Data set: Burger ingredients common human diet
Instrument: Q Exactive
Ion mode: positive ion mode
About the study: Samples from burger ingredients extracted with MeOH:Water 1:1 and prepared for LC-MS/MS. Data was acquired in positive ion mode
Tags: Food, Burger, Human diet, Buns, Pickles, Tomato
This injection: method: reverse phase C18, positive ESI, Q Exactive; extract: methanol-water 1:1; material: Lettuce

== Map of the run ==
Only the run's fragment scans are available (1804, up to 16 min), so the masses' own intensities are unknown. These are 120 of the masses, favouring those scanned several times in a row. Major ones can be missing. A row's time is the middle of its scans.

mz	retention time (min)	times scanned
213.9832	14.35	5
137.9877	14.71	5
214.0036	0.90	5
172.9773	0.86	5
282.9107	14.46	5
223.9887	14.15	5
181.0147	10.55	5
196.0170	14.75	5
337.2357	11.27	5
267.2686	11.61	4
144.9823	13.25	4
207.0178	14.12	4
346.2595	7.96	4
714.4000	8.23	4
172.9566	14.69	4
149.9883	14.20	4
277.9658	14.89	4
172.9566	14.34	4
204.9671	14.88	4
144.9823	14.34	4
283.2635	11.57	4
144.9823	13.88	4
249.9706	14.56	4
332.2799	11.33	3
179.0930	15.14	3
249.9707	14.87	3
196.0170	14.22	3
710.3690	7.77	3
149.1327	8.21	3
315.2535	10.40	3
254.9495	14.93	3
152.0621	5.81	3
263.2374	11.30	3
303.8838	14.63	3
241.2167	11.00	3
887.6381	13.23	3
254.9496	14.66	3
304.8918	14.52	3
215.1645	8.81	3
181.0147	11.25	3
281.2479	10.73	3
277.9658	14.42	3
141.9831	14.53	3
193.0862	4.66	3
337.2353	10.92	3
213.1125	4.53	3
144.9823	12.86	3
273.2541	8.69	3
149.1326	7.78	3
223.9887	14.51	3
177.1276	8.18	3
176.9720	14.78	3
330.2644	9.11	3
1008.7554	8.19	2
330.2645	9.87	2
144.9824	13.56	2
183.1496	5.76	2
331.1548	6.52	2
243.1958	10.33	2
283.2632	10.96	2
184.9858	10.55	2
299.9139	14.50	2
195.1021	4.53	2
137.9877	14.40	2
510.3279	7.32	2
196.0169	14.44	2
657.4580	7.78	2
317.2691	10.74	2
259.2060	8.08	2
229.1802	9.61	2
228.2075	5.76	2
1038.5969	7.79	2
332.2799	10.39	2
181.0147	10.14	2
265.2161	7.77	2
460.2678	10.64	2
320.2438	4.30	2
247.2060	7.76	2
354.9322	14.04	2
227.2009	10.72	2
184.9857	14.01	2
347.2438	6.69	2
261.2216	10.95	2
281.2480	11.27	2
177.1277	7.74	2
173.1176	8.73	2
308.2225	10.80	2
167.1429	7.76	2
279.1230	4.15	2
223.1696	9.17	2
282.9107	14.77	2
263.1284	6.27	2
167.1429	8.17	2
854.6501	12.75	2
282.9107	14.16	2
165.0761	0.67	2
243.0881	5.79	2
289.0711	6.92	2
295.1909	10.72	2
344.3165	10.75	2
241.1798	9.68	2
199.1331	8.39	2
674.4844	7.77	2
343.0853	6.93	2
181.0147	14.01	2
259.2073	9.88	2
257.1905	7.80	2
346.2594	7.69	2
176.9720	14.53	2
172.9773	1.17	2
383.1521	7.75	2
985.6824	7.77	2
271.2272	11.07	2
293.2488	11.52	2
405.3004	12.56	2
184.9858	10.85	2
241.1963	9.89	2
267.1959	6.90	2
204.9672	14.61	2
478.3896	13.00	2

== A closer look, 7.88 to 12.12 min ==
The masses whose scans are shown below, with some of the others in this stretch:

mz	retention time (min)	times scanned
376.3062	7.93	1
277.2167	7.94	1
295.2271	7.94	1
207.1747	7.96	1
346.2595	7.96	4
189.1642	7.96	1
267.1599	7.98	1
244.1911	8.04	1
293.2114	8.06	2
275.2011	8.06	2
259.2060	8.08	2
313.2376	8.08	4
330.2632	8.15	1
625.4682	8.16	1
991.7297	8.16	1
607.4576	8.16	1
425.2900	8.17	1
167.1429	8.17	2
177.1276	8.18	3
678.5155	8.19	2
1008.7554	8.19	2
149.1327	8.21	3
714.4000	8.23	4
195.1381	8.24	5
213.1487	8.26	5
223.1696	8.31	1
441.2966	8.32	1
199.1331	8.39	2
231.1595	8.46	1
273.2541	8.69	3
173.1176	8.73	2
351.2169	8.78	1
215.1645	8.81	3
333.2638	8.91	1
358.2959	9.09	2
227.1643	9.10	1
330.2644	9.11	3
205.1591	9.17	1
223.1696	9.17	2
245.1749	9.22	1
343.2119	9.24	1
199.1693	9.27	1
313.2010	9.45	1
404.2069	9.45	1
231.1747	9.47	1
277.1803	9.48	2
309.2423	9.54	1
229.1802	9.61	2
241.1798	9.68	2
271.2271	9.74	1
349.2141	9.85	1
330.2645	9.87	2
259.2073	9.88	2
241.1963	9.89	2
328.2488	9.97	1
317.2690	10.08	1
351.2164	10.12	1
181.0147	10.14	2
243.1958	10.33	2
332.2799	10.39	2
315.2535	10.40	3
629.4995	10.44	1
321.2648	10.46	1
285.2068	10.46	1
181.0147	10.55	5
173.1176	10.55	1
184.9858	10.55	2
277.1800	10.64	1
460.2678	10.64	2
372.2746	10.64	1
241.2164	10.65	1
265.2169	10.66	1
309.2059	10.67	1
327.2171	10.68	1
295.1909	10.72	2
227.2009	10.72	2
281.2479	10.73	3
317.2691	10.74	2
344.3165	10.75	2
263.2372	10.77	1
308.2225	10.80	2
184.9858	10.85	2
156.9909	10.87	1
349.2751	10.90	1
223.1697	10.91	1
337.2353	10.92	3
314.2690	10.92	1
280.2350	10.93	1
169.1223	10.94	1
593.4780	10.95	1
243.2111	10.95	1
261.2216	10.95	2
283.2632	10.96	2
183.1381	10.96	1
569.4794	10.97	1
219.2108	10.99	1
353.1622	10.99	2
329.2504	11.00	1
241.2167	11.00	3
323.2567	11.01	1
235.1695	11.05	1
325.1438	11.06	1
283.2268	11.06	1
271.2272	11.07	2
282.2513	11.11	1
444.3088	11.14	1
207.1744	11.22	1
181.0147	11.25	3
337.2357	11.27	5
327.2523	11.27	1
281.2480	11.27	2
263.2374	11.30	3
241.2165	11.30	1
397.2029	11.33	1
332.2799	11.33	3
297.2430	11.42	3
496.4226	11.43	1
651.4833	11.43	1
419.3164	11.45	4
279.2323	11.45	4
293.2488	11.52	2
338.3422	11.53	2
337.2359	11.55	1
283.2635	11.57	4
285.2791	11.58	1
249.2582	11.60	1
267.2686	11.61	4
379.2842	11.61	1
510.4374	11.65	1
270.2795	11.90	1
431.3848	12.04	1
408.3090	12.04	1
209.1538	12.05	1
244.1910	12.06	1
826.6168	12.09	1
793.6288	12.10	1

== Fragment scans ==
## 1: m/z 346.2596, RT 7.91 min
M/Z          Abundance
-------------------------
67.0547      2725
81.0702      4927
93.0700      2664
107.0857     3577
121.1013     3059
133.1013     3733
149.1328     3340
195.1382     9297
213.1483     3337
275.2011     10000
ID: C18H36NO5+; most likely C18H32O5 as [M+NH4]+. No structure assigned. Estimated probability 0.96.
Peak assignments: 67.0547: C5H7+ | 81.0702: C6H9+ | 93.0700: C7H9+ | 107.0857: C8H11+ | 133.1013: C10H13+ | 149.1328: C11H17+ | 213.1483: C12H21O3+ | 275.2011: C18H27O2+

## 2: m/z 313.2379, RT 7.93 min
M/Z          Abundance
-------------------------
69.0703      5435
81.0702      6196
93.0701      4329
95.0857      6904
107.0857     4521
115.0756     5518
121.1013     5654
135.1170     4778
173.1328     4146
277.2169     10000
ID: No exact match. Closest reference: FA 18:2;O ([M+H]+ 297.2424), shifted by +15.9949 (+O). Ion C18H33O4+, neutral C18H32O4. The scaffold is a hypothesis.
Peak assignments: 69.0703: C5H9+ | 81.0702: C6H9+ | 93.0701: C7H9+ | 95.0857: C7H11+ | 107.0857: C8H11+ | 115.0756: C6H11O2+ | 135.1170: C10H15+ | 277.2169: C18H29O2+ loss of 2 H2O

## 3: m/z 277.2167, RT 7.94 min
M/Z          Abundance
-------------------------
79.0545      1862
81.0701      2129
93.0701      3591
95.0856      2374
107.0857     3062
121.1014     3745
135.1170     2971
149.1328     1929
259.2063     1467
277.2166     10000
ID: Ion formula C18H29O2+; adduct and structure open. Estimated probability 1.00.
Peak assignments: 79.0545: C6H7+ | 81.0701: C6H9+ | 93.0701: C7H9+ | 95.0856: C7H11+ | 107.0857: C8H11+ | 135.1170: C10H15+ | 149.1328: C11H17+ | 259.2063: C18H27O+ loss of H2O | 277.2166: precursor

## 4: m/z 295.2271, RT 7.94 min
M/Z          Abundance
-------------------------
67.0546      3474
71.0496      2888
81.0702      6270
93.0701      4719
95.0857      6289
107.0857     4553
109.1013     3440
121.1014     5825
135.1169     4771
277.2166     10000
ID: Ion formula C18H31O3+; adduct and structure open. Estimated probability 1.00.
Peak assignments: 67.0546: C5H7+ | 71.0496: C4H7O+ | 81.0702: C6H9+ | 93.0701: C7H9+ | 95.0857: C7H11+ | 107.0857: C8H11+ | 109.1013: C8H13+ | 135.1169: C10H15+ | 277.2166: C18H29O2+ loss of H2O

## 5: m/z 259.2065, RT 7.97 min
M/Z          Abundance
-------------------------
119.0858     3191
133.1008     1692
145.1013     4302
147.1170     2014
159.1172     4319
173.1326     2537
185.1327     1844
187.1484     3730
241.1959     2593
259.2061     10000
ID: Ion formula C18H27O+; adduct and structure open. Estimated probability 1.00.
Peak assignments: 119.0858: C9H11+ | 133.1008: C10H13+ | 145.1013: C11H13+ | 147.1170: C11H15+ | 159.1172: C12H15+ | 173.1326: C13H17+ loss of C5H10O | 185.1327: C14H17+ loss of C4H10O | 187.1484: C14H19+ loss of C4H8O | 241.1959: C18H25+ loss of H2O | 259.2061: precursor

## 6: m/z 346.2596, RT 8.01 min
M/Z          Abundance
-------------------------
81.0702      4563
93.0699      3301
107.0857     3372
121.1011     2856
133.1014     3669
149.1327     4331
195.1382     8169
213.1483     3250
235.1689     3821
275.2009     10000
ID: C18H36NO5+; most likely C18H32O5 as [M+NH4]+. No structure assigned. Estimated probability 0.95. Class: Fatty Acyls.
Peak assignments: 81.0702: C6H9+ | 93.0699: C7H9+ | 107.0857: C8H11+ | 133.1014: C10H13+ | 149.1327: C11H17+ | 213.1483: C12H21O3+ | 235.1689: C15H23O2+ | 275.2009: C18H27O2+

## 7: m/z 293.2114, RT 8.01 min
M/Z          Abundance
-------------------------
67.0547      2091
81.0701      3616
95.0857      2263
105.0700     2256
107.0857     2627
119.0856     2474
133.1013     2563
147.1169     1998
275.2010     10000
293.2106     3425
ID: Ion formula C18H29O3+; adduct and structure open. Estimated probability 1.00.
Peak assignments: 67.0547: C5H7+ | 81.0701: C6H9+ | 95.0857: C7H11+ | 105.0700: C8H9+ | 107.0857: C8H11+ | 119.0856: C9H11+ | 133.1013: C10H13+ | 147.1169: C11H15+ | 275.2010: C18H27O2+ loss of H2O | 293.2106: precursor

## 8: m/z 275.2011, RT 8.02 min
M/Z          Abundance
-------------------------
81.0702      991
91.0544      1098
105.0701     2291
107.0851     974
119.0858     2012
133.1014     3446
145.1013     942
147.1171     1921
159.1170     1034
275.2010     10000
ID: Ion formula C18H27O2+; adduct and structure open. Estimated probability 1.00. Class: Fatty Acyls.
Peak assignments: 81.0702: C6H9+ | 91.0544: C7H7+ | 105.0701: C8H9+ | 107.0851: C8H11+ | 119.0858: C9H11+ | 133.1014: C10H13+ | 145.1013: C11H13+ | 147.1171: C11H15+ | 159.1170: C12H15+ | 275.2010: precursor

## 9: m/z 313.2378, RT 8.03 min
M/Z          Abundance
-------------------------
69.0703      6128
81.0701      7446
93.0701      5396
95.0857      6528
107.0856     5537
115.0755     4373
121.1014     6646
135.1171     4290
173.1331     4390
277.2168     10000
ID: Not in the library, but it fragments like FA 18:2;O offset by +15.9949 = +O. Likely C18H32O4, observed as [M+H]+. The link is tentative.
Peak assignments: 69.0703: C5H9+ | 81.0701: C6H9+ | 93.0701: C7H9+ | 95.0857: C7H11+ | 107.0856: C8H11+ | 115.0755: C6H11O2+ | 135.1171: C10H15+ | 277.2168: C18H29O2+ loss of 2 H2O

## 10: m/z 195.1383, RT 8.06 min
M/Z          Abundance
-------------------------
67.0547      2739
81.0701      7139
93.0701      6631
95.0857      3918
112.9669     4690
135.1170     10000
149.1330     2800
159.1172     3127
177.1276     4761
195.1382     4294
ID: Ion formula C12H19O2+; adduct and structure open. Estimated probability 1.00.
Peak assignments: 67.0547: C5H7+ | 81.0701: C6H9+ | 93.0701: C7H9+ | 95.0857: C7H11+ | 135.1170: C10H15+ loss of C2H4O2 | 149.1330: C11H17+ loss of CH2O2 | 159.1172: C12H15+ loss of 2 H2O | 177.1276: C12H17O+ loss of H2O | 195.1382: precursor

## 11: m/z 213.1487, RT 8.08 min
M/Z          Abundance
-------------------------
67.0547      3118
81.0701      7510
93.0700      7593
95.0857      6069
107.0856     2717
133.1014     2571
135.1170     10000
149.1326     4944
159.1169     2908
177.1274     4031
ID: Ion formula C12H21O3+; adduct and structure open. Estimated probability 1.00.
Peak assignments: 67.0547: C5H7+ | 81.0701: C6H9+ | 93.0700: C7H9+ | 95.0857: C7H11+ | 107.0856: C8H11+ | 133.1014: C10H13+ | 135.1170: C10H15+ loss of C2H6O3 | 149.1326: C11H17+ loss of CH2O2 + H2O | 159.1169: C12H15+ loss of 3 H2O | 177.1274: C12H17O+ loss of 2 H2O

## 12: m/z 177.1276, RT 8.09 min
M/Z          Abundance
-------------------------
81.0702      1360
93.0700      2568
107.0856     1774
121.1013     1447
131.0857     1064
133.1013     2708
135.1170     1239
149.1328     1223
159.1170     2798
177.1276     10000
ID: Ion formula C12H17O+; adduct and structure open. Estimated probability 1.00.
Peak assignments: 81.0702: C6H9+ loss of C6H8O | 93.0700: C7H9+ loss of C5H8O | 107.0856: C8H11+ loss of C4H6O | 131.0857: C10H11+ loss of C2H6O | 133.1013: C10H13+ loss of C2H4O | 135.1170: C10H15+ loss of C2H2O | 149.1328: C11H17+ loss of CO | 159.1170: C12H15+ loss of H2O | 177.1276: precursor

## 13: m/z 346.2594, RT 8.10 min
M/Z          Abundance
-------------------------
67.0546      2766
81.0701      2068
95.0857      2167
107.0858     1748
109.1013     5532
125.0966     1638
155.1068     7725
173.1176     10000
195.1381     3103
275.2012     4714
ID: Ion formula C18H36NO5+; adduct and structure open. Estimated probability 1.00. Class: Fatty Acyls.
Peak assignments: 67.0546: C5H7+ | 81.0701: C6H9+ | 95.0857: C7H11+ | 107.0858: C8H11+ | 109.1013: C8H13+ | 125.0966: C8H13O+ | 155.1068: C9H15O2+ | 173.1176: C9H17O3+ | 275.2012: C18H27O2+

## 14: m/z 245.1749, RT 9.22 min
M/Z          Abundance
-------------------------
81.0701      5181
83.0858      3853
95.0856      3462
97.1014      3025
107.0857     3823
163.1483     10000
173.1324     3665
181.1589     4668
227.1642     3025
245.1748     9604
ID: Brassylic acid, C13H24O4, [M+H]+, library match (level 2). SMILES O=C(O)CCCCCCCCCCCC(=O)O Shorthand FA 13:1;O2. Chain, branch and double-bond positions are not determined.
Peak assignments: 81.0701: C6H9+ | 83.0858: C6H11+ | 95.0856: C7H11+ | 97.1014: C7H13+ | 107.0857: C8H11+ | 163.1483: C12H19+ | 173.1324: C13H17+ | 181.1589: C12H21O+ loss of CH2O2 + H2O | 227.1642: C13H23O3+ loss of H2O | 245.1748: precursor

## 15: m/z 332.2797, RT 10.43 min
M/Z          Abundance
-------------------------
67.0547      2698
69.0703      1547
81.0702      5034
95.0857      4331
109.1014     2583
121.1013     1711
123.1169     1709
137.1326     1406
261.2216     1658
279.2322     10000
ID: C18H38NO4+; most likely C18H34O4 as [M+NH4]+. No structure assigned. Estimated probability 0.96.
Peak assignments: 67.0547: C5H7+ | 69.0703: C5H9+ | 81.0702: C6H9+ | 95.0857: C7H11+ | 109.1014: C8H13+ | 123.1169: C9H15+ | 137.1326: C10H17+ | 261.2216: C18H29O+ | 279.2322: C18H31O2+ loss of 2 H2O + NH3

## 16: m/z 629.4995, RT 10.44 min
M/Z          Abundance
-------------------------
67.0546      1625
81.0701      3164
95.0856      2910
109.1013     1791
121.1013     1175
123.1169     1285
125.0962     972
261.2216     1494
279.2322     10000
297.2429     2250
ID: Comes out with scan 15, and the two masses fit one molecule, C18H34O4, as [M+NH4]+ there and [2M+H]+ here. The ion is then C36H69O8+.
Peak assignments: 67.0546: C5H7+ | 81.0701: C6H9+ | 95.0856: C7H11+ | 109.1013: C8H13+ | 123.1169: C9H15+ | 125.0962: C8H13O+ | 261.2216: C18H29O+ | 279.2322: C18H31O2+ | 297.2429: C18H33O3+

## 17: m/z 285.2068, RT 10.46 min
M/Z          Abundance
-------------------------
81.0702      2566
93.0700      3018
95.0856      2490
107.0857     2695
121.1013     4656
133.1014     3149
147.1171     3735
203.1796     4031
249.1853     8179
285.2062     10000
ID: Level 3: related to the [M+H]+ ion of Nephromopsic acid, CCCCCCCCCCCCCC1OC(=O)C(C)C1C(=O)O, with -C3H6 (-42.0470 Da). Likely C16H28O4, observed as [M+H]+. Probably C3H6 fewer (shorter chain); the site is not known. The formula is firmer than the structure.
Peak assignments: 81.0702: C6H9+ | 93.0700: C7H9+ | 95.0856: C7H11+ | 107.0857: C8H11+ | 133.1014: C10H13+ | 147.1171: C11H15+ | 203.1796: C15H23+ | 249.1853: C16H25O2+ loss of 2 H2O | 285.2062: precursor

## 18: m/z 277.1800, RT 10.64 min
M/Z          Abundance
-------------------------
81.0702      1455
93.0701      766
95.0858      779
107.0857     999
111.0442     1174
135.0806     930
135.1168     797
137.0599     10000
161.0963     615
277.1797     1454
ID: Ion formula C17H25O3+; adduct and structure open. Estimated probability 1.00.
Peak assignments: 81.0702: C6H9+ | 93.0701: C7H9+ | 95.0858: C7H11+ | 107.0857: C8H11+ | 111.0442: C6H7O2+ | 135.0806: C9H11O+ | 135.1168: C10H15+ | 137.0599: C8H9O2+ | 161.0963: C11H13O+ | 277.1797: precursor

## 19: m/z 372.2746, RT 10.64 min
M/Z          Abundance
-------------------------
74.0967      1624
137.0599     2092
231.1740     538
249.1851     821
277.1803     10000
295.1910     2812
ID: Best ion formula, uncertain: C20H38NO5+. Estimated probability 0.62.
Peak assignments: 137.0599: C8H9O2+ | 277.1803: C17H25O3+ | 295.1910: C17H27O4+

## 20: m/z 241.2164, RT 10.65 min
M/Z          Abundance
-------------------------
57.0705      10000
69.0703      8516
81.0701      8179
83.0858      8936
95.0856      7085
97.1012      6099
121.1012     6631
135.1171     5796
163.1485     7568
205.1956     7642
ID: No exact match. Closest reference: 16-hydroxypalmitic acid, O=C(O)CCCCCCCCCCCCCCCO ([M+H-H2O]+ 255.2319), shifted by -14.0157 (-CH2). That gives C15H29O2+.
Peak assignments: 57.0705: C4H9+ | 69.0703: C5H9+ | 81.0701: C6H9+ | 83.0858: C6H11+ | 95.0856: C7H11+ | 97.1012: C7H13+ | 163.1485: C12H19+ | 205.1956: C15H25+ loss of 2 H2O

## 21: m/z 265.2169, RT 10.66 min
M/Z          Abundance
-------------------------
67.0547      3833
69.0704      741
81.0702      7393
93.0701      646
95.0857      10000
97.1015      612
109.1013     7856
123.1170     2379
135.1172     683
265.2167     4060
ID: Ion formula C17H29O2+; adduct and structure open. Estimated probability 1.00.
Peak assignments: 67.0547: C5H7+ | 69.0704: C5H9+ | 81.0702: C6H9+ | 93.0701: C7H9+ | 95.0857: C7H11+ | 97.1015: C7H13+ | 109.1013: C8H13+ | 123.1170: C9H15+ | 135.1172: C10H15+ | 265.2167: precursor

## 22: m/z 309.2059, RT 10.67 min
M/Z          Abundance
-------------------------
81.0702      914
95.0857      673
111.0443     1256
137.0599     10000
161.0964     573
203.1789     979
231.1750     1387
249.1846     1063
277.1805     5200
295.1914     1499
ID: C18H29O4+; most likely C18H28O4 as [M+H]+. No structure assigned. Estimated probability 0.80.
Peak assignments: 81.0702: C6H9+ | 95.0857: C7H11+ | 111.0443: C6H7O2+ | 137.0599: C8H9O2+ | 161.0964: C11H13O+ | 203.1789: C15H23+ | 231.1750: C16H23O+ loss of C2H6O3 | 249.1846: C16H25O2+ loss of C2H4O2 | 277.1805: C17H25O3+ loss of CH4O | 295.1914: C17H27O4+ loss of CH2

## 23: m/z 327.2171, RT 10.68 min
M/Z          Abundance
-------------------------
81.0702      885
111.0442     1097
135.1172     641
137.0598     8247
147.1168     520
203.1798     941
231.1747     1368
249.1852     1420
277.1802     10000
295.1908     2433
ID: Ion formula C18H31O5+; adduct and structure open. Estimated probability 0.98.
Peak assignments: 81.0702: C6H9+ | 111.0442: C6H7O2+ | 135.1172: C10H15+ | 137.0598: C8H9O2+ | 147.1168: C11H15+ | 203.1798: C15H23+ | 231.1747: C16H23O+ | 249.1852: C16H25O2+ loss of C2H6O3 | 277.1802: C17H25O3+ | 295.1908: C17H27O4+ loss of CH4O

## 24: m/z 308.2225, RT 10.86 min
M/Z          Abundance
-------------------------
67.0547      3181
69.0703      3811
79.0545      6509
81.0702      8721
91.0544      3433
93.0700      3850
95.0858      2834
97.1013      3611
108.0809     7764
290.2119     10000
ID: Ion formula C18H30NO3+; adduct and structure open. Estimated probability 1.00.
Peak assignments: 67.0547: C5H7+ | 69.0703: C5H9+ | 79.0545: C6H7+ | 81.0702: C6H9+ | 91.0544: C7H7+ | 93.0700: C7H9+ | 95.0858: C7H11+ | 97.1013: C7H13+ | 108.0809: C7H10N+ | 290.2119: C18H28NO2+ loss of H2O

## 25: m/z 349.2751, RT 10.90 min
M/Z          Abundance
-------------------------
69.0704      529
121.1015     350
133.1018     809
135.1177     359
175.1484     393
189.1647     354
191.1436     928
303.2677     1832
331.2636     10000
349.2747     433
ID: Ion formula C22H37O3+; adduct and structure open. Estimated probability 1.00.
Peak assignments: 69.0704: C5H9+ | 133.1018: C10H13+ | 191.1436: C13H19O+ | 303.2677: C21H35O+ loss of CH2O2 | 331.2636: C22H35O2+ loss of H2O | 349.2747: precursor

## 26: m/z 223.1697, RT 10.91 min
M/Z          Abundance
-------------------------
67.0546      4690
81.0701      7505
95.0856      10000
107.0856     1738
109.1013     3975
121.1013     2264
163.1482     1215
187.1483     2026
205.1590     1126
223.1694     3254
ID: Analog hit: FA 18:3 | [M+H]+ | delta -56.0626 | -C4H8. Likely C14H22O2, observed as [M+H]+. Most simply C4H8 fewer (shorter chain), position undetermined. Treat the relationship as a lead only.
Peak assignments: 67.0546: C5H7+ | 81.0701: C6H9+ | 95.0856: C7H11+ | 107.0856: C8H11+ | 109.1013: C8H13+ | 163.1482: C12H19+ loss of C2H4O2 | 187.1483: C14H19+ loss of 2 H2O | 205.1590: C14H21O+ loss of H2O | 223.1694: precursor

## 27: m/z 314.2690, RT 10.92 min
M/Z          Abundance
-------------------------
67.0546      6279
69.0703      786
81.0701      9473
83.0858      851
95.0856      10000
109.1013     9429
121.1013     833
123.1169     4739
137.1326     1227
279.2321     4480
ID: Tentatively the lipid FA 18:2;O (C18H32O3, [M+NH4]+). Estimated probability 0.65.
Peak assignments: 67.0546: C5H7+ | 69.0703: C5H9+ | 81.0701: C6H9+ | 83.0858: C6H11+ | 95.0856: C7H11+ | 109.1013: C8H13+ | 123.1169: C9H15+ | 137.1326: C10H17+ | 279.2321: C18H31O2+ loss of H2O + NH3

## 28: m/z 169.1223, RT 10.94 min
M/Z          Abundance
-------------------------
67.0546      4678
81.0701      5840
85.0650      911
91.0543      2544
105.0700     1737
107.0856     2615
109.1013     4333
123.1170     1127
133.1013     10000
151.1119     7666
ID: Ion formula C10H17O2+; adduct and structure open. Estimated probability 1.00.
Peak assignments: 67.0546: C5H7+ | 81.0701: C6H9+ loss of C4H8O2 | 85.0650: C5H9O+ loss of C5H8O | 91.0543: C7H7+ | 105.0700: C8H9+ | 107.0856: C8H11+ loss of C2H6O2 | 109.1013: C8H13+ loss of C2H4O2 | 123.1170: C9H15+ loss of CH2O2 | 133.1013: C10H13+ loss of 2 H2O | 151.1119: C10H15O+ loss of H2O

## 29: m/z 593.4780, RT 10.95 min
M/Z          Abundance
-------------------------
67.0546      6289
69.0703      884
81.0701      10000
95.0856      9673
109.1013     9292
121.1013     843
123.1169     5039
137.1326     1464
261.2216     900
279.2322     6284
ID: Appears at about the same time as scan 27, and the two masses fit one molecule, C18H32O3, as [M+NH4]+ there and [2M+H]+ here. The ion is then C36H65O6+.
Peak assignments: 67.0546: C5H7+ | 69.0703: C5H9+ | 81.0701: C6H9+ | 95.0856: C7H11+ | 109.1013: C8H13+ | 123.1169: C9H15+ | 137.1326: C10H17+ | 261.2216: C18H29O+ | 279.2322: C18H31O2+

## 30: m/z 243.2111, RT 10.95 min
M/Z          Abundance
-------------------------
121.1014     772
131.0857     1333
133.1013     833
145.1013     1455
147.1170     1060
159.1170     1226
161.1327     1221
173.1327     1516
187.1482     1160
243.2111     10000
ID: Ion formula C18H27+; adduct and structure open. Estimated probability 1.00.
Peak assignments: 131.0857: C10H11+ | 133.1013: C10H13+ | 145.1013: C11H13+ loss of C7H14 | 147.1170: C11H15+ loss of C7H12 | 159.1170: C12H15+ loss of C6H12 | 161.1327: C12H17+ loss of C6H10 | 173.1327: C13H17+ loss of C5H10 | 187.1482: C14H19+ loss of C4H8 | 243.2111: precursor

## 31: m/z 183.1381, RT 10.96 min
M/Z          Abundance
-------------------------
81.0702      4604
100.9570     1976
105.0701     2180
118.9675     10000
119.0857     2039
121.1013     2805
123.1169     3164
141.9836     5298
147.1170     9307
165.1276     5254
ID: Ion formula C11H19O2+; adduct and structure open. Estimated probability 1.00.
Peak assignments: 81.0702: C6H9+ | 105.0701: C8H9+ | 119.0857: C9H11+ | 123.1169: C9H15+ loss of C2H4O2 | 147.1170: C11H15+ loss of 2 H2O | 165.1276: C11H17O+ loss of H2O
Structure candidates for C11H18O2 [M+H]+, most likely first: 28% 6-(3-hexenyl)tetrahydro-2H-pyran-2-one, CCC=CCCC1CCCC(=O)O1 | 12% 5-(cyclohexylmethyl)oxolan-2-one, O=C1CCC(CC2CCCCC2)O1 | 4% 4-Hydroxy-4-methyl-7-decenoic acid gamma-lactone, CCC=CCCC1(C)CCC(=O)O1 | 56% none of these

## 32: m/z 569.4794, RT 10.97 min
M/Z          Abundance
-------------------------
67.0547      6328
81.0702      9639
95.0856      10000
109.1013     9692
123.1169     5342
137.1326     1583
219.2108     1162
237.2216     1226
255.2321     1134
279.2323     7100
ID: Best ion formula, uncertain: C34H65O6+. Estimated probability 0.69.
Peak assignments: 67.0547: C5H7+ | 81.0702: C6H9+ | 95.0856: C7H11+ | 109.1013: C8H13+ | 123.1169: C9H15+ | 137.1326: C10H17+ | 219.2108: C16H27+ | 237.2216: C16H29O+ | 255.2321: C16H31O2+ | 279.2323: C18H31O2+

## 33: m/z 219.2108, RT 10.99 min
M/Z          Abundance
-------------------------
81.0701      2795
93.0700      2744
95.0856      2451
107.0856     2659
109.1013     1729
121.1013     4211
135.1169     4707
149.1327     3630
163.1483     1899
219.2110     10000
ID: Ion formula C16H27+; adduct and structure open. Estimated probability 1.00.
Peak assignments: 81.0701: C6H9+ | 93.0700: C7H9+ | 95.0856: C7H11+ | 107.0856: C8H11+ | 109.1013: C8H13+ | 135.1169: C10H15+ loss of C6H12 | 149.1327: C11H17+ loss of C5H10 | 163.1483: C12H19+ loss of C4H8 | 219.2110: precursor

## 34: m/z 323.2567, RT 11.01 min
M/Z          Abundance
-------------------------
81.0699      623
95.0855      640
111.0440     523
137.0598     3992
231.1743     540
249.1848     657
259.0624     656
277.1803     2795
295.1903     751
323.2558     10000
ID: By mass alone: 111.0440 C6H7O2+, 95.0855 C7H11+, 81.0699 C6H9+.

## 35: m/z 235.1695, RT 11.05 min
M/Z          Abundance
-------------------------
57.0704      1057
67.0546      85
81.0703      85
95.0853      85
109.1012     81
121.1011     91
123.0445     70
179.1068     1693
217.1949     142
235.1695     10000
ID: Ion formula C15H23O2+; adduct and structure open. Estimated probability 1.00.
Peak assignments: 57.0704: C4H9+ | 67.0546: C5H7+ | 81.0703: C6H9+ | 95.0853: C7H11+ | 109.1012: C8H13+ | 123.0445: C7H7O2+ | 179.1068: C11H15O2+ loss of C4H8 | 235.1695: precursor

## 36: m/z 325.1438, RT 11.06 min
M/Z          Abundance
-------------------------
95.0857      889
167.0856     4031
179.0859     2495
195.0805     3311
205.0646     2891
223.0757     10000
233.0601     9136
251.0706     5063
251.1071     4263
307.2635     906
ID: C20H21O4+; most likely C20H20O4 as [M+H]+. No structure assigned. Estimated probability 0.96.
Peak assignments: 95.0857: C7H11+ | 167.0856: C13H11+ | 179.0859: C14H11+ | 195.0805: C14H11O+ | 205.0646: C15H9O+ | 223.0757: C15H11O2+ | 251.0706: C16H11O3+ loss of C4H10O | 251.1071: C17H15O2+ loss of C3H6O2
Structure candidates for C20H20O4 [M+H]+, most likely first: 34% diethyl (E)-2,3-diphenylbut-2-enedioate, CCOC(=O)C(=C(C(=O)OCC)c1ccccc1)c1ccccc1 | 66% none of these

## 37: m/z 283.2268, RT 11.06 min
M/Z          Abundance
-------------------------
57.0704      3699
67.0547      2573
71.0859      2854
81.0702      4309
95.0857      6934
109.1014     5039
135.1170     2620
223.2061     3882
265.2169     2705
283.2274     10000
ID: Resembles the [M+H]+ spectrum of FA 16:1 (m/z 255.2319); the precursor differs by +CO. Ion C17H31O3+, neutral C17H30O3. The formula is firmer than the structure.
Peak assignments: 57.0704: C4H9+ | 67.0547: C5H7+ | 71.0859: C5H11+ | 81.0702: C6H9+ | 95.0857: C7H11+ | 109.1014: C8H13+ | 135.1170: C10H15+ | 265.2169: C17H29O2+ loss of H2O | 283.2274: precursor

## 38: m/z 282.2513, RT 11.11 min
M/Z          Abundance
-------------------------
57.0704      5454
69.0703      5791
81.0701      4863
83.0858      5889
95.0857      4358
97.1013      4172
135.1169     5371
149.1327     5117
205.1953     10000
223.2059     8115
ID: Best ion formula, uncertain: C18H33O2+. The selected precursor is its M+1 isotope peak. Estimated probability 0.71.

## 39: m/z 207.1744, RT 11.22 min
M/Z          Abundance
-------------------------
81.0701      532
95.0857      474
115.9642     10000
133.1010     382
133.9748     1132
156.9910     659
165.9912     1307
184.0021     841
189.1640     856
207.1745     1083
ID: C14H23O+; most likely C14H22O as [M+H]+. No structure assigned. Some main peaks are unassigned, so the spectrum may be mixed.

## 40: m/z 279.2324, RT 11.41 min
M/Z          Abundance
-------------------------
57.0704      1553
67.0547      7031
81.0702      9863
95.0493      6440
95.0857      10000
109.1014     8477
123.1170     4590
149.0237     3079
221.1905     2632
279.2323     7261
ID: Ion formula C18H31O2+; adduct and structure open. Estimated probability 1.00.
Peak assignments: 57.0704: C4H9+ | 67.0547: C5H7+ | 81.0702: C6H9+ | 95.0493: C6H7O+ | 95.0857: C7H11+ | 109.1014: C8H13+ | 123.1170: C9H15+ | 221.1905: C15H25O+ loss of C3H6O | 279.2323: precursor

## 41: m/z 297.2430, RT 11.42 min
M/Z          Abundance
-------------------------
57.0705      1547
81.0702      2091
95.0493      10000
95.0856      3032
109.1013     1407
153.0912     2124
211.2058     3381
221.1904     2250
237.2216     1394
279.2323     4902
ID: Ion formula C18H33O3+; adduct and structure open. Estimated probability 0.99.
Peak assignments: 57.0705: C4H9+ | 81.0702: C6H9+ | 95.0493: C6H7O+ | 95.0856: C7H11+ | 109.1013: C8H13+ | 153.0912: C9H13O2+ | 211.2058: C14H27O+ loss of C4H6O2 | 221.1904: C15H25O+ loss of C3H8O2 | 237.2216: C16H29O+ loss of C2H4O2 | 279.2323: C18H31O2+ loss of H2O

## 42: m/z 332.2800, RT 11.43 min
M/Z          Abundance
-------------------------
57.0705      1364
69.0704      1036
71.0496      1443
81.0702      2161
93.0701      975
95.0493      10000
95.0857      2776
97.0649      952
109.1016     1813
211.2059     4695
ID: C18H38NO4+; most likely C18H34O4 as [M+NH4]+. No structure assigned. Estimated probability 0.87.
Peak assignments: 57.0705: C4H9+ | 69.0704: C5H9+ | 71.0496: C4H7O+ | 81.0702: C6H9+ | 93.0701: C7H9+ | 95.0493: C6H7O+ | 95.0857: C7H11+ | 97.0649: C6H9O+ | 109.1016: C8H13+ | 211.2059: C14H27O+

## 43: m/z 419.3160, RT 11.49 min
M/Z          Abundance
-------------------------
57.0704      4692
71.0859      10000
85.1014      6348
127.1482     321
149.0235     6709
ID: C26H43O4+ fits the precursor's mass; [M+H]+ of C26H42O4. Structure not assigned.
Peak assignments: 57.0704: C4H9+ | 71.0859: C5H11+ | 85.1014: C6H13+ | 149.0235: C8H5O3+

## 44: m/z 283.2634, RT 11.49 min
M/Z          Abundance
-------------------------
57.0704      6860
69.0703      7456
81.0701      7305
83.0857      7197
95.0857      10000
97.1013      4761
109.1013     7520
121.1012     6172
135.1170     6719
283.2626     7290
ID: Ion formula C18H35O2+; adduct and structure open. Estimated probability 1.00.
Peak assignments: 57.0704: C4H9+ | 69.0703: C5H9+ | 81.0701: C6H9+ | 83.0857: C6H11+ | 95.0857: C7H11+ | 97.1013: C7H13+ | 109.1013: C8H13+ | 135.1170: C10H15+ | 283.2626: precursor

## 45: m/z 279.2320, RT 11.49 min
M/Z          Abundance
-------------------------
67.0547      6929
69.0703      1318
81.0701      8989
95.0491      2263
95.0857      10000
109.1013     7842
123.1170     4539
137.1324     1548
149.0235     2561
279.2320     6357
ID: Ion formula C18H31O2+; adduct and structure open. Estimated probability 1.00.
Peak assignments: 67.0547: C5H7+ | 69.0703: C5H9+ | 81.0701: C6H9+ | 95.0491: C6H7O+ | 95.0857: C7H11+ | 109.1013: C8H13+ | 123.1170: C9H15+ | 137.1324: C10H17+ | 279.2320: precursor

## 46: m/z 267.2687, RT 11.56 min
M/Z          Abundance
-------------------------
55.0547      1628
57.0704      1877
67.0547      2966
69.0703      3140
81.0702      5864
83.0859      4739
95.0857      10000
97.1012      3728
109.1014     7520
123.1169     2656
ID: Ion formula C18H35O+; adduct and structure open. Estimated probability 1.00. Class: Fatty Acyls.
Peak assignments: 55.0547: C4H7+ | 57.0704: C4H9+ | 67.0547: C5H7+ | 69.0703: C5H9+ | 81.0702: C6H9+ | 83.0859: C6H11+ | 95.0857: C7H11+ | 97.1012: C7H13+ | 109.1014: C8H13+ | 123.1169: C9H15+

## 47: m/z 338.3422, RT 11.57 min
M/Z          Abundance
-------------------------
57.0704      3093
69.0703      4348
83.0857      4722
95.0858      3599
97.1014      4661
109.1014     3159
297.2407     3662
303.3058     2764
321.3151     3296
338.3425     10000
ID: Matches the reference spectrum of FA 22:1 amide: C22H43NO, ion [M+H]+.
Peak assignments: 57.0704: C4H9+ | 69.0703: C5H9+ | 83.0857: C6H11+ | 95.0858: C7H11+ | 97.1014: C7H13+ | 109.1014: C8H13+ | 303.3058: C22H39+ loss of H2O + NH3 | 321.3151: C22H41O+ loss of NH3 | 338.3425: precursor

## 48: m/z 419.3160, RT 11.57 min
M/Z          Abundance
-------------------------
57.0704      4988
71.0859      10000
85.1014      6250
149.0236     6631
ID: Ion C26H43O4+; neutral C26H42O4, RDBE 6; structure open.
Peak assignments: 57.0704: C4H9+ | 71.0859: C5H11+ | 85.1014: C6H13+ | 149.0236: C8H5O3+

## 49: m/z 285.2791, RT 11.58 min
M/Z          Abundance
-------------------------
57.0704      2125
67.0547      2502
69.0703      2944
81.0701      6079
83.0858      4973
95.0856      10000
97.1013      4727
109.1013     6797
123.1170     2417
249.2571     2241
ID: Ion formula C18H37O2+; adduct and structure open. Estimated probability 1.00. Class: Fatty Acyls.
Peak assignments: 57.0704: C4H9+ | 67.0547: C5H7+ | 69.0703: C5H9+ | 81.0701: C6H9+ | 83.0858: C6H11+ | 95.0856: C7H11+ | 97.1013: C7H13+ | 109.1013: C8H13+ | 123.1170: C9H15+ | 249.2571: C18H33+ loss of 2 H2O

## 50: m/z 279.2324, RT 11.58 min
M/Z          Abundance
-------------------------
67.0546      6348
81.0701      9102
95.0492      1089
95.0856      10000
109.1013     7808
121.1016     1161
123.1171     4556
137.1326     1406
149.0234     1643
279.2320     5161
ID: Ion formula C18H31O2+; adduct and structure open. Estimated probability 1.00.
Peak assignments: 67.0546: C5H7+ | 81.0701: C6H9+ | 95.0492: C6H7O+ | 95.0856: C7H11+ | 109.1013: C8H13+ | 123.1171: C9H15+ | 137.1326: C10H17+ | 279.2320: precursor

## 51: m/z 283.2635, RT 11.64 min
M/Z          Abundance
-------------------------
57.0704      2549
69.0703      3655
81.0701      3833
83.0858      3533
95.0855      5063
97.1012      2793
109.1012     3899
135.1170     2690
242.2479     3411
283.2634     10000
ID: C18H35O2+; most likely C18H34O2 as [M+H]+. No structure assigned. Estimated probability 0.81.
Peak assignments: 57.0704: C4H9+ | 69.0703: C5H9+ | 81.0701: C6H9+ | 83.0858: C6H11+ | 95.0855: C7H11+ | 97.1012: C7H13+ | 109.1012: C8H13+ | 135.1170: C10H15+ | 283.2634: precursor

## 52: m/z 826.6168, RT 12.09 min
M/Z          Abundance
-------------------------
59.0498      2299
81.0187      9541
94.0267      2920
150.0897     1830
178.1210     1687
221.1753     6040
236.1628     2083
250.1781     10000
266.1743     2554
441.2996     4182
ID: By mass alone: 59.0498 C3H7O+.

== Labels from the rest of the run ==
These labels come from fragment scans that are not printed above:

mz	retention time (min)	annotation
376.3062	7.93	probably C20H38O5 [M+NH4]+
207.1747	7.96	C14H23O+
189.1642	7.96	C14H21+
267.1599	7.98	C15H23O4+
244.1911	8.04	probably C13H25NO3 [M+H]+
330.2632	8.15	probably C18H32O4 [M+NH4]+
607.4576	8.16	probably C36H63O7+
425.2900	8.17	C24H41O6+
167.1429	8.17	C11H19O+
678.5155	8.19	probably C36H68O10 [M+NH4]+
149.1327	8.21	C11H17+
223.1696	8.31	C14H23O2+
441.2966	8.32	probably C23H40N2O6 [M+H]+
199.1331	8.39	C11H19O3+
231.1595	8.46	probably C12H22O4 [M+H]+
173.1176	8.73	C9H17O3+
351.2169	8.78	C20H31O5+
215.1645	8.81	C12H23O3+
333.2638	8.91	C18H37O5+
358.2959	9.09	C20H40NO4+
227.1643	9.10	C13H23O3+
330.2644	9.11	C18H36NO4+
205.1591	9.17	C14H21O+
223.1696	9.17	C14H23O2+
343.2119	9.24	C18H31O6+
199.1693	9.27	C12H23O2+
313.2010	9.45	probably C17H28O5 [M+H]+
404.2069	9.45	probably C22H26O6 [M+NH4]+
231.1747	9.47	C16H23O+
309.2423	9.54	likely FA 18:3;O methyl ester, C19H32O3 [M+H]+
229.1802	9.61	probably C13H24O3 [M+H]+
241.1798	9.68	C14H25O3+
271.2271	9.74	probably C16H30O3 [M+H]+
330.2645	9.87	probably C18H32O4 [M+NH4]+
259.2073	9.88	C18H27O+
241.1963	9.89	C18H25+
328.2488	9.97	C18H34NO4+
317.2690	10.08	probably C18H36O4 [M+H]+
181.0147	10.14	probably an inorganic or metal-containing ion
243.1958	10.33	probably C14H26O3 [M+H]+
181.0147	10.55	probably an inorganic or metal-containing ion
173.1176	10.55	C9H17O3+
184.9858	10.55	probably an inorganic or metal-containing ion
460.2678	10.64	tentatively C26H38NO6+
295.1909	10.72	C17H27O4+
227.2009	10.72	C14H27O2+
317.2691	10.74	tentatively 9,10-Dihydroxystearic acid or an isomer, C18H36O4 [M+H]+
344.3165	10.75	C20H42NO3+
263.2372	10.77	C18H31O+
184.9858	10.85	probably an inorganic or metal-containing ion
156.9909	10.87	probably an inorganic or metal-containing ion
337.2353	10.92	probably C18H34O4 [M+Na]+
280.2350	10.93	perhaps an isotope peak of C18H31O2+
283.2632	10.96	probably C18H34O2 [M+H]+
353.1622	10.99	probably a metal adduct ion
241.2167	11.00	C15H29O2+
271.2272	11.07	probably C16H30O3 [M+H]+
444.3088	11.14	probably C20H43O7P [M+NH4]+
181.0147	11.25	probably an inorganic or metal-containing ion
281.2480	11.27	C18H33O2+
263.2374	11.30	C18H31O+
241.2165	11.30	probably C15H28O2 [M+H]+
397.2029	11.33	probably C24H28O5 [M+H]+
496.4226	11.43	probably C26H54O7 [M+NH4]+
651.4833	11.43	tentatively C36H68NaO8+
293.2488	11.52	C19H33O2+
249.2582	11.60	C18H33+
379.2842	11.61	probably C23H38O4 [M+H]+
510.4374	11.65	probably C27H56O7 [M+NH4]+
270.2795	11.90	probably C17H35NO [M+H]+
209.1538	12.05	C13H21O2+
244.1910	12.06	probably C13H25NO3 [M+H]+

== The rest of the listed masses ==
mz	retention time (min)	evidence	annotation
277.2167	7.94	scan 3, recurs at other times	C18H29O2+ (perhaps background, or a peak's tail)
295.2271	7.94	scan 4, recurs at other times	C18H31O3+ (perhaps background, or a peak's tail)
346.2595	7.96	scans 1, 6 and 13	probably C18H32O5 [M+NH4]+
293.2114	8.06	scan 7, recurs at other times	C18H29O3+ (perhaps background, or a peak's tail)
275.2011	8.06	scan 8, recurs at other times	C18H27O2+ (perhaps background, or a peak's tail)
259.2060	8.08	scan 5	C18H27O+
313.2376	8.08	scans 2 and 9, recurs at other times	probably C18H32O4 [M+H]+ (perhaps background, or a peak's tail)
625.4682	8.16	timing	probably [2M+H]+ of the molecule that gives 330.2632 (C18H32O4)
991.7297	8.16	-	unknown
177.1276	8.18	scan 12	C12H17O+
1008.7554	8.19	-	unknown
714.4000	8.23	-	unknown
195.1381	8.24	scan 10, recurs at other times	C12H19O2+ (perhaps background, or a peak's tail)
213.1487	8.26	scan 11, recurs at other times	C12H21O3+ (perhaps background, or a peak's tail)
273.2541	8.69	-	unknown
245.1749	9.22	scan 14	putatively Brassylic acid or an isomer, C13H24O4 [M+H]+, usually a lab contaminant
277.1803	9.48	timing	probably [M+H-2H2O]+ of the molecule that gives 313.2010 (C17H28O5)
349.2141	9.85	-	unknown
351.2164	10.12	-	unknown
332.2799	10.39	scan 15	probably C18H34O4 [M+NH4]+
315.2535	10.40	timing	probably [M+H]+ of the molecule that gives 332.2799 (C18H34O4)
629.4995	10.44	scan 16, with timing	probably [2M+H]+ of the molecule that gives 332.2799 (C18H34O4)
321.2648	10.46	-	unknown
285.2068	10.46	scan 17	probably C16H28O4 [M+H]+
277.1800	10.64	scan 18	C17H25O3+
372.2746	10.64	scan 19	tentatively C20H38NO5+
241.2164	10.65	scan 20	C15H29O2+
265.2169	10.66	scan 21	C17H29O2+
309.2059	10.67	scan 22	probably C18H28O4 [M+H]+
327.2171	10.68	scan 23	C18H31O5+
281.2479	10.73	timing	probably [M+H-2H2O]+ of the molecule that gives 317.2691 (tentatively 9,10-Dihydroxystearic acid or an isomer)
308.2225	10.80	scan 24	C18H30NO3+
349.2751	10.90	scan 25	C22H37O3+
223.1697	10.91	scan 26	probably C14H22O2 [M+H]+
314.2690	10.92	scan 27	tentatively FA 18:2;O, C18H32O3 [M+NH4]+
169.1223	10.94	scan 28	C10H17O2+
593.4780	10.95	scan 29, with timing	probably [2M+H]+ of the molecule that gives 314.2690 (tentatively FA 18:2;O)
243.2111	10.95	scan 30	C18H27+
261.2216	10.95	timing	probably [M+H-2H2O]+ of the molecule that gives 314.2690 (tentatively FA 18:2;O)
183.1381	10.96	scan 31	C11H19O2+
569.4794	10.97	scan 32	tentatively C34H65O6+
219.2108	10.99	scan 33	C16H27+
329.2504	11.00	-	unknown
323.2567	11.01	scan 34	unknown
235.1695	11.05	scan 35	C15H23O2+
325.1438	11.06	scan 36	probably C20H20O4 [M+H]+
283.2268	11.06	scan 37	probably C17H30O3 [M+H]+
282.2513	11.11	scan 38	perhaps an isotope peak of C18H33O2+
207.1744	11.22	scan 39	probably C14H22O [M+H]+ (the spectrum may be mixed)
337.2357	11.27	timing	probably [M+Na]+ of the molecule that gives 332.2799 (C18H34O4)
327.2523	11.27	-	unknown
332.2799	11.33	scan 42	probably C18H34O4 [M+NH4]+
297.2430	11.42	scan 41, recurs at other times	C18H33O3+ (perhaps background, or a peak's tail)
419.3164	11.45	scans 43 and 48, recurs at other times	probably C26H42O4 [M+H]+ (perhaps background, or a peak's tail)
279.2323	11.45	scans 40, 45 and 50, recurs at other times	C18H31O2+ (perhaps background, or a peak's tail)
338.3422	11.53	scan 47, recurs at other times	putatively FA 22:1 amide, C22H43NO [M+H]+, usually a lab contaminant (perhaps background, or a peak's tail)
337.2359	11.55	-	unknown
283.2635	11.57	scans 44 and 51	probably C18H34O2 [M+H]+
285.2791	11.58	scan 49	C18H37O2+
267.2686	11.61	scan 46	C18H35O+
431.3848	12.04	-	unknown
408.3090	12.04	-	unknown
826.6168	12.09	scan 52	unknown
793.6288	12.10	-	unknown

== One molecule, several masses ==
- At 8.15 min, 2 masses probably come from one molecule, C18H32O4: 330.2632 [M+NH4]+ and 625.4682 [2M+H]+.
- At 9.45 min, 2 masses probably come from one molecule, C17H28O5: 313.2010 [M+H]+ and 277.1803 [M+H-2H2O]+.
- At 10.39 min, 3 masses probably come from one molecule, C18H34O4: 332.2799 [M+NH4]+, 315.2535 [M+H]+ and 629.4995 [2M+H]+.
- At 10.74 min, 2 masses probably come from one molecule, tentatively 9,10-Dihydroxystearic acid or an isomer (C18H36O4): 317.2691 [M+H]+ and 281.2479 [M+H-2H2O]+.
- At 10.92 min, 3 masses probably come from one molecule, tentatively FA 18:2;O (C18H32O3): 314.2690 [M+NH4]+, 261.2216 [M+H-2H2O]+ and 593.4780 [2M+H]+.
- At 11.33 min, 2 masses probably come from one molecule, C18H34O4: 332.2799 [M+NH4]+ and 337.2357 [M+Na]+.